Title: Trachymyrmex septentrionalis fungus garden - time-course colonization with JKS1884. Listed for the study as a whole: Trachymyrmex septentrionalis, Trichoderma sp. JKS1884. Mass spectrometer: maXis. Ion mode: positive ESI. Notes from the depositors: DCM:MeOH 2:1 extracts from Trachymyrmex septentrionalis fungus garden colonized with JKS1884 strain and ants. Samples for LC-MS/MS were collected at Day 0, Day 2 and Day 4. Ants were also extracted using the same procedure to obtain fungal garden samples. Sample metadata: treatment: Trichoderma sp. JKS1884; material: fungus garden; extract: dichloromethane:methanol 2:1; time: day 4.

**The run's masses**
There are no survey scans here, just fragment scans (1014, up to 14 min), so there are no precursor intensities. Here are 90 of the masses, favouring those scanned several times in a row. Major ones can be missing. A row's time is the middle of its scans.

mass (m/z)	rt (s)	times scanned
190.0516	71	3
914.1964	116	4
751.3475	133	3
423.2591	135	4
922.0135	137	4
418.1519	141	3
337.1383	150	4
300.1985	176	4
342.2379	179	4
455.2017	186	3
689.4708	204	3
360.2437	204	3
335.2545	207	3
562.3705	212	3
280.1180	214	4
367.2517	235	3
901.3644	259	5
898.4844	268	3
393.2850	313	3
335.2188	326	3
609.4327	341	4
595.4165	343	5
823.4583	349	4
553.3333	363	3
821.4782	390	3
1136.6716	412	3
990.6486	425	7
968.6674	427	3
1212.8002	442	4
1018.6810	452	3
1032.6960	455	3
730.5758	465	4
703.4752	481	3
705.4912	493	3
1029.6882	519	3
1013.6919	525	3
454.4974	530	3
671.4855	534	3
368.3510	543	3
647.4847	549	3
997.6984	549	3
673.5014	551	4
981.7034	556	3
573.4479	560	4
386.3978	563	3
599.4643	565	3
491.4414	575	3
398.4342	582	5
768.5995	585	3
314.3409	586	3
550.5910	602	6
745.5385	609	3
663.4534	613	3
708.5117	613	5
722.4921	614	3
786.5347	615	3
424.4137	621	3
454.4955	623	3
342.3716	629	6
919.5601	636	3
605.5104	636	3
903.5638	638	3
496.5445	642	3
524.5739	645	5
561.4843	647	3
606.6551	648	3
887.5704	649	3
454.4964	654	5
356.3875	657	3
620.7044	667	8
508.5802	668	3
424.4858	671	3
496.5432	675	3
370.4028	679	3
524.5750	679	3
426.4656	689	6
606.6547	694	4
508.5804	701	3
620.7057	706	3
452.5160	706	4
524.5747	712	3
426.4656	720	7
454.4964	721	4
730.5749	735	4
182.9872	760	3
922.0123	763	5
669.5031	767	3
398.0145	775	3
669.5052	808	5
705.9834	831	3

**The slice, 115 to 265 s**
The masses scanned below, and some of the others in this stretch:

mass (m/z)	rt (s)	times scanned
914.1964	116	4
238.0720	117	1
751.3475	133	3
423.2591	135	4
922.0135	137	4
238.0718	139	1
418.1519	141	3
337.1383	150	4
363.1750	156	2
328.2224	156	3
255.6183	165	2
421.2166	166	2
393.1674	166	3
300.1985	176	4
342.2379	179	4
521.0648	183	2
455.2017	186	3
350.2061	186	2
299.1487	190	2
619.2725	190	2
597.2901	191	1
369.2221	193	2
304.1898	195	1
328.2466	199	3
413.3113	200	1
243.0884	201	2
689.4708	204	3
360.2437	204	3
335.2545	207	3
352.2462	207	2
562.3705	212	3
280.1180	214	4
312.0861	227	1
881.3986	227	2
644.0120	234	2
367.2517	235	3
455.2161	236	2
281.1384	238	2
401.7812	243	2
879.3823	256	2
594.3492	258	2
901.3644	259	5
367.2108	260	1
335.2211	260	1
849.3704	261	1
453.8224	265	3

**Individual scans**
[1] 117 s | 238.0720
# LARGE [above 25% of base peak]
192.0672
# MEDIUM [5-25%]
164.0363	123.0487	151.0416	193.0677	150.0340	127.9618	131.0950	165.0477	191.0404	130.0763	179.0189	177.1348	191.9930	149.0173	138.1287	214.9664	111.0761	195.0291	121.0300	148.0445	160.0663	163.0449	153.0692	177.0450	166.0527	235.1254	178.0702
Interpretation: Best ion formula, uncertain: C11H12NO5+. This spectrum alone may not be enough to confirm it. Confidence 0.75.
Peaks: 121.0300: C7H5O2+ | 192.0672: C10H10NO3+ (loss of CH2O2) | 195.0291: C9H7O5+ (loss of C2H5N)
Structure candidates for C11H11NO5 [M+H]+, most likely first: 0.13 CC(C(=O)O)N1Cc2c(O)cc(O)cc2C1=O (in silico) | 0.87 none of these

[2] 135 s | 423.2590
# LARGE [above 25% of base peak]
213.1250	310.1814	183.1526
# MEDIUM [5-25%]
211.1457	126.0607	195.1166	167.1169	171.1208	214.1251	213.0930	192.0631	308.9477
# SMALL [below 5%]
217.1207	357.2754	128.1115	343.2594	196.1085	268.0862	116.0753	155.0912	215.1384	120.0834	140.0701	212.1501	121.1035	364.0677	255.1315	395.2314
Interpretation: Likely formula C21H34N4O5 ([M+H]+, ion C21H35N4O5+). Confidence 0.93. Likely class: Polypeptides.
Peaks: 192.0631: C5H10N3O5+ | 195.1166: C15H15+ | 196.1085: C9H14N3O2+ | 211.1457: C11H19N2O2+ | 213.0930: C14H13O2+ | 213.1250: C10H17N2O3+ | 214.1251: C14H16NO+ | 217.1207: C9H17N2O4+ | 310.1814: C20H24NO2+ | 395.2314: C19H31N4O5+ (loss of C2H4)
Structure candidates for C21H34N4O5 [M+H]+, most likely first: 0.10 CC(C)CC(N)C(=O)N1CCCC1C(=O)N1CCCC1C(=O)N1CCCC1C(=O)O (in silico) | 0.09 CCC(C)C(N)C(=O)N1CCCC1C(=O)N1CCCC1C(=O)N1CCCC1C(=O)O (in silico) | 0.81 none of these

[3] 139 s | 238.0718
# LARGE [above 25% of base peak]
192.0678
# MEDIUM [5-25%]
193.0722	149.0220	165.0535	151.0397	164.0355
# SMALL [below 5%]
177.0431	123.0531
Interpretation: Likely formula C11H11NO5 ([M+H]+, ion C11H12NO5+). Confidence 0.95. Likely class: Carboxylic acids and derivatives.
Peaks: 151.0397: C8H7O3+ (loss of C3H5NO2) | 164.0355: C8H6NO3+ (loss of C3H6O2) | 192.0678: C10H10NO3+ (loss of CH2O2)
Structure candidates for C11H11NO5 [M+H]+, most likely first: 0.19 CC(C(=O)O)N1Cc2c(O)cc(O)cc2C1=O (in silico) | 0.81 none of these

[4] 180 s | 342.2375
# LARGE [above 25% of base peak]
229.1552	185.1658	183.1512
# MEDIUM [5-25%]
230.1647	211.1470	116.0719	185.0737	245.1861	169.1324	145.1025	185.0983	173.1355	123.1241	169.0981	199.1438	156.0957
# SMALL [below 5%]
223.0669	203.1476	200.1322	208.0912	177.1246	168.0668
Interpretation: Likely formula C17H31N3O4 ([M+H]+, ion C17H32N3O4+). Confidence 0.94.
Peaks: 116.0719: C5H10NO2+ | 145.1025: C11H13+ | 168.0668: C8H10NO3+ | 169.0981: C8H13N2O2+ | 177.1246: C7H17N2O3+ | 183.1512: C10H19N2O+ | 185.0983: C13H13O+ | 185.1658: C10H21N2O+ | 199.1438: C10H19N2O2+ | 229.1552: C11H21N2O3+ | 245.1861: C12H25N2O3+ (loss of C5H7NO)
Structure candidates for C17H31N3O4 [M+H]+, most likely first: 0.22 diprotin A, CCC(C)C(N)C(=O)N1CCCC1C(=O)NC(C(=O)O)C(C)CC | 0.78 none of these

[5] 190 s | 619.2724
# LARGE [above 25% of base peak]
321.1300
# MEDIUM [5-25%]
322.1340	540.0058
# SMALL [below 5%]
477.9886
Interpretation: Composition C30H44NaO12+; not identified further. Confidence 0.91.
Peaks: 321.1300: C24H17O+

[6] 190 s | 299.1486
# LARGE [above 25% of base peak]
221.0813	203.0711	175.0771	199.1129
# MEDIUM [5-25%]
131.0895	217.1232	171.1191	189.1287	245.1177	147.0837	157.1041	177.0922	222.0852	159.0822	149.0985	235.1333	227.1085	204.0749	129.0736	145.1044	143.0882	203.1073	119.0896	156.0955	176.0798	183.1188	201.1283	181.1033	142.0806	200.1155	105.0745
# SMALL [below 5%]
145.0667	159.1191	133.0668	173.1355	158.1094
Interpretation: Level 2: Hydroheptilidic-acid | C15H22O6 | [M+H]+ | CC(C)C1CCC2(O)COC(=O)C2C1C=C(CO)C(=O)O. Class: Lipids and lipid-like molecules / Prenol lipids.
Peaks: 159.0822: C11H11O+ | 177.0922: C11H13O2+ | 181.1033: C14H13+ | 183.1188: C14H15+ | 189.1287: C13H17O+ | 199.1129: C14H15O+ | 201.1283: C14H17O+ | 203.0711: C12H11O3+ | 217.1232: C14H17O2+ | 221.0813: C12H13O4+ | 227.1085: C15H15O2+ | 235.1333: C14H19O3+ (loss of CH2O2 + H2O) | 245.1177: C15H17O3+ (loss of 3 H2O)

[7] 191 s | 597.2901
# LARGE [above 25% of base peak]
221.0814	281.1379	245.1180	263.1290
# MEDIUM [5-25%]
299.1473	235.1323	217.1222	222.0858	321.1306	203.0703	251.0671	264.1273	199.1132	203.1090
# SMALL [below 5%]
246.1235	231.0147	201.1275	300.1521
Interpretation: Comes out with scan 6, and together they fit one molecule, C15H22O6, as [M+H]+ there and [2M+H]+ here. So this ion is probably C30H45O12+.
Peaks: 199.1132: C14H15O+ | 201.1275: C14H17O+ | 203.0703: C12H11O3+ | 203.1090: C13H15O2+ | 217.1222: C14H17O2+ | 221.0814: C12H13O4+ | 231.0147: C8H7O8+ | 245.1180: C15H17O3+ | 263.1290: C15H19O4+ | 281.1379: C15H21O5+ | 321.1306: C24H17O+

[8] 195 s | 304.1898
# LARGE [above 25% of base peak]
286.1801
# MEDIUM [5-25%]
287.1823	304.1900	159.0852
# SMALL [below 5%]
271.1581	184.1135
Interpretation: Composition C18H26NO3+; not identified further. Confidence 1.00.
Peaks: 184.1135: C13H14N+ | 286.1801: C18H24NO2+ (loss of H2O) | 304.1900: C18H26NO3+ (precursor)

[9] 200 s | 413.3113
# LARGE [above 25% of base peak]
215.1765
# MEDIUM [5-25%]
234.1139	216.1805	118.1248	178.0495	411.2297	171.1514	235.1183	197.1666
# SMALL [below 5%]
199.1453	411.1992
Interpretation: Likely formula C21H40N4O4 ([M+H]+, ion C21H41N4O4+). Confidence 0.94.
Peaks: 197.1666: C11H21N2O+ | 199.1453: C10H19N2O2+ | 215.1765: C11H23N2O2+

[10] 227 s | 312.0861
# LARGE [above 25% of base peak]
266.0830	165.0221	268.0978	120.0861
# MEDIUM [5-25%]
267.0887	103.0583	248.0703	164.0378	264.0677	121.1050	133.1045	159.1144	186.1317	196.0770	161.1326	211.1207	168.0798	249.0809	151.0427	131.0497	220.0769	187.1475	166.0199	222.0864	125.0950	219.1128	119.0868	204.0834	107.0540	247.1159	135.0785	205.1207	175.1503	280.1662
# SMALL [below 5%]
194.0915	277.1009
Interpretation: Likely formula C17H13NO5 ([M+H]+, ion C17H14NO5+). Confidence 0.90.
Peaks: 131.0497: C9H7O+ | 196.0770: C13H10NO+ | 220.0769: C15H10NO+ (loss of C2H4O4) | 248.0703: C16H10NO2+ (loss of CH2O2 + H2O) | 264.0677: C16H10NO3+ (loss of CH4O2) | 266.0830: C16H12NO3+ (loss of CH2O2) | 268.0978: C16H14NO3+ (loss of CO2)

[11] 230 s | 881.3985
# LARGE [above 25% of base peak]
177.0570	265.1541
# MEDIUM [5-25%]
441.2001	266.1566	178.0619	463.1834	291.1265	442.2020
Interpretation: Composition C48H57N4O12+; not identified further. Confidence 0.97. Likely class: Cinnamic acids and derivatives.
Peaks: 177.0570: C13H7N+• | 291.1265: C17H15N4O+

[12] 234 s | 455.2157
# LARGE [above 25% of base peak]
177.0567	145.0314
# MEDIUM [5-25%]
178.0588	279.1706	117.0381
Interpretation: Likely formula C25H30N2O6 ([M+H]+, ion C25H31N2O6+). Confidence 0.99. Likely class: Cinnamic acids and derivatives.
Peaks: 177.0567: C10H9O3+ | 279.1706: C15H23N2O3+
Structure candidates for C25H30N2O6 [M+H]+, most likely first: 0.21 COc1cc(C=CC(=O)NCCCCCNC(=O)C=Cc2ccc(O)c(OC)c2)ccc1O (in silico) | 0.79 none of these

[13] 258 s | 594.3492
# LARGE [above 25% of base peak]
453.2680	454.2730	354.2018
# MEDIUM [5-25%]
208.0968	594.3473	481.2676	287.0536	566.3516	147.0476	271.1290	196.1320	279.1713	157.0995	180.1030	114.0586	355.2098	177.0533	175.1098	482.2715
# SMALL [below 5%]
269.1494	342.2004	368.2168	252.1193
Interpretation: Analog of Destruxin E2 (CC(C)C1NC(=O)C2CCCN2C(=O)C(CC2CO2)OC(=O)CCNC(=O)C(C)N(C)C(=O)C(C(C)C)N(C)C1=O); mass difference +14.0157, +CH2. Ion C29H48N5O8+, neutral C29H47N5O8. Suggests one more CH2 (methylated form or homolog). Treat the relationship as a lead only.
Peaks: 175.1098: C7H15N2O3+ | 180.1030: C10H14NO2+ | 252.1193: C8H18N3O6+ | 279.1713: C15H23N2O3+ | 342.2004: C11H28N5O7+ | 368.2168: C13H30N5O7+ | 481.2676: C23H37N4O7+ | 594.3473: C29H48N5O8+ (precursor)

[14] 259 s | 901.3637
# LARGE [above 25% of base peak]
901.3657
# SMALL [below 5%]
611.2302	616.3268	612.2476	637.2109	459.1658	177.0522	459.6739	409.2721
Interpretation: Best ion formula, uncertain: C48H54N4NaO12+. Another ion of the same compound would help confirm this. Confidence 0.61.

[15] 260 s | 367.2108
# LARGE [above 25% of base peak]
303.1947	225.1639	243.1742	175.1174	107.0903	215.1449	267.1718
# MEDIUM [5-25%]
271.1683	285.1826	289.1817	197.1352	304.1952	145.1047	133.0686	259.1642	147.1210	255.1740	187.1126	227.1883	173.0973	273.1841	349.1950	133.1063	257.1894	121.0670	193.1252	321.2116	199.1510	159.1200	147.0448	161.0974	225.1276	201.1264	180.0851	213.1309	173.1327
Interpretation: Composition C20H31O6+; not identified further. This scan alone may not settle the call.

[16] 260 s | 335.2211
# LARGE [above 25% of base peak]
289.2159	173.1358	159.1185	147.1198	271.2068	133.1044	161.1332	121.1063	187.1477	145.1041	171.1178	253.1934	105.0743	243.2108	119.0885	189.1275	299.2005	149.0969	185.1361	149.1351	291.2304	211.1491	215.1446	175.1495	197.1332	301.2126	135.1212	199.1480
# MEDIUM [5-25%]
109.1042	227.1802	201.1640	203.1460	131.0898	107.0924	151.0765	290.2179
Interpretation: Composition C20H31O4+; not identified further. This scan alone may not settle the call.

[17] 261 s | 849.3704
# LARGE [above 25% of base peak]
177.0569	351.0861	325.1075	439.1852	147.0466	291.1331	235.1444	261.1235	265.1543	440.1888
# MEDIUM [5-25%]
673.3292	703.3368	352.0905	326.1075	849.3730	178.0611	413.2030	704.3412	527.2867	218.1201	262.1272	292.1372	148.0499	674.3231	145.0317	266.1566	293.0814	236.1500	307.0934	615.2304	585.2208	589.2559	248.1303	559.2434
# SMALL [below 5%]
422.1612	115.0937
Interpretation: Likely formula C47H52N4O11 ([M+H]+, ion C47H53N4O11+). Confidence 0.78.
Peaks: 218.1201: C13H16NO2+ | 235.1444: C13H19N2O2+ | 248.1303: C14H18NO3+ | 261.1235: C14H17N2O3+ | 265.1543: C14H21N2O3+ | 293.0814: C18H13O4+ | 307.0934: C14H15N2O6+ | 325.1075: C19H17O5+ | 422.1612: C24H24NO6+ | 585.2208: C28H33N4O10+ | 849.3730: C47H53N4O11+ (precursor)

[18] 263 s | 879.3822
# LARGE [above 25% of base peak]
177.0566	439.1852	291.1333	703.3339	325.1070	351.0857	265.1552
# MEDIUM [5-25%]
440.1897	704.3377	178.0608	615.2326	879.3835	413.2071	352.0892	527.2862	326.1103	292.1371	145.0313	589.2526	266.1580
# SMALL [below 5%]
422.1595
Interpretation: Best ion formula, uncertain: C48H55N4O12+. Confidence 0.63.
Peaks: 177.0566: C10H9O3+ | 265.1552: C14H21N2O3+ | 589.2526: C28H37N4O10+ | 615.2326: C29H35N4O11+ | 879.3835: C48H55N4O12+ (precursor)

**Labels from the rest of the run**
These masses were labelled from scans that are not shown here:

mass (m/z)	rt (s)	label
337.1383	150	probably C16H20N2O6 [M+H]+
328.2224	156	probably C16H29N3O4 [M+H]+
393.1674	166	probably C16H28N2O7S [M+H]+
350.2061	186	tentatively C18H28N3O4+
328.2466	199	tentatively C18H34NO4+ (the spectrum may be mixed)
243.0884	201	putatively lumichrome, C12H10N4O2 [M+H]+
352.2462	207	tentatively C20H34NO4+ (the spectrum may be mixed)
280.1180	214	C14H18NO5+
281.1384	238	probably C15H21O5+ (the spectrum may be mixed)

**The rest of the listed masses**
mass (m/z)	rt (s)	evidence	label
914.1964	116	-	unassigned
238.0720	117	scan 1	tentatively C11H12NO5+
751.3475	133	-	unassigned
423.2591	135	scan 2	probably C21H34N4O5 [M+H]+
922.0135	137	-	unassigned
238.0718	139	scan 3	probably C11H11NO5 [M+H]+
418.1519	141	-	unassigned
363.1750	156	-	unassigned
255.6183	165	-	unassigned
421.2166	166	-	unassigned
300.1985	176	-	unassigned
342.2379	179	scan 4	probably C17H31N3O4 [M+H]+
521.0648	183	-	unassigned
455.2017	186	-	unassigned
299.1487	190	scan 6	putatively Hydroheptilidic-acid, C15H22O6 [M+H]+
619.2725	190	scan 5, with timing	probably [2M+Na]+ of the molecule that gives 299.1487 (putatively Hydroheptilidic-acid)
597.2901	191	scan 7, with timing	probably [2M+H]+ of the molecule that gives 299.1487 (putatively Hydroheptilidic-acid)
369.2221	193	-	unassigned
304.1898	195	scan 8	C18H26NO3+
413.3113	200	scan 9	probably C21H40N4O4 [M+H]+
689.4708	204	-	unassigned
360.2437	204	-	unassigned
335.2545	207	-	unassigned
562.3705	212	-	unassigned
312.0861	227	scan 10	probably C17H13NO5 [M+H]+
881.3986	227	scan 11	C48H57N4O12+
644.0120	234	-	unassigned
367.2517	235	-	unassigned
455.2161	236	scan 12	probably C25H30N2O6 [M+H]+
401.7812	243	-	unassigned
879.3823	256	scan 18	tentatively C48H55N4O12+
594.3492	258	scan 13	C29H48N5O8+
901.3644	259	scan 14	tentatively C48H54N4NaO12+
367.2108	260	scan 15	probably C20H31O6+
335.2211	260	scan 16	probably C20H31O4+
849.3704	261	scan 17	probably C47H52N4O11 [M+H]+
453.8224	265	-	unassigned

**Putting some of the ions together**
- At 190 s, 3 masses probably come from one molecule, putatively Hydroheptilidic-acid (C15H22O6): 299.1487 [M+H]+, 597.2901 [2M+H]+ and 619.2725 [2M+Na]+.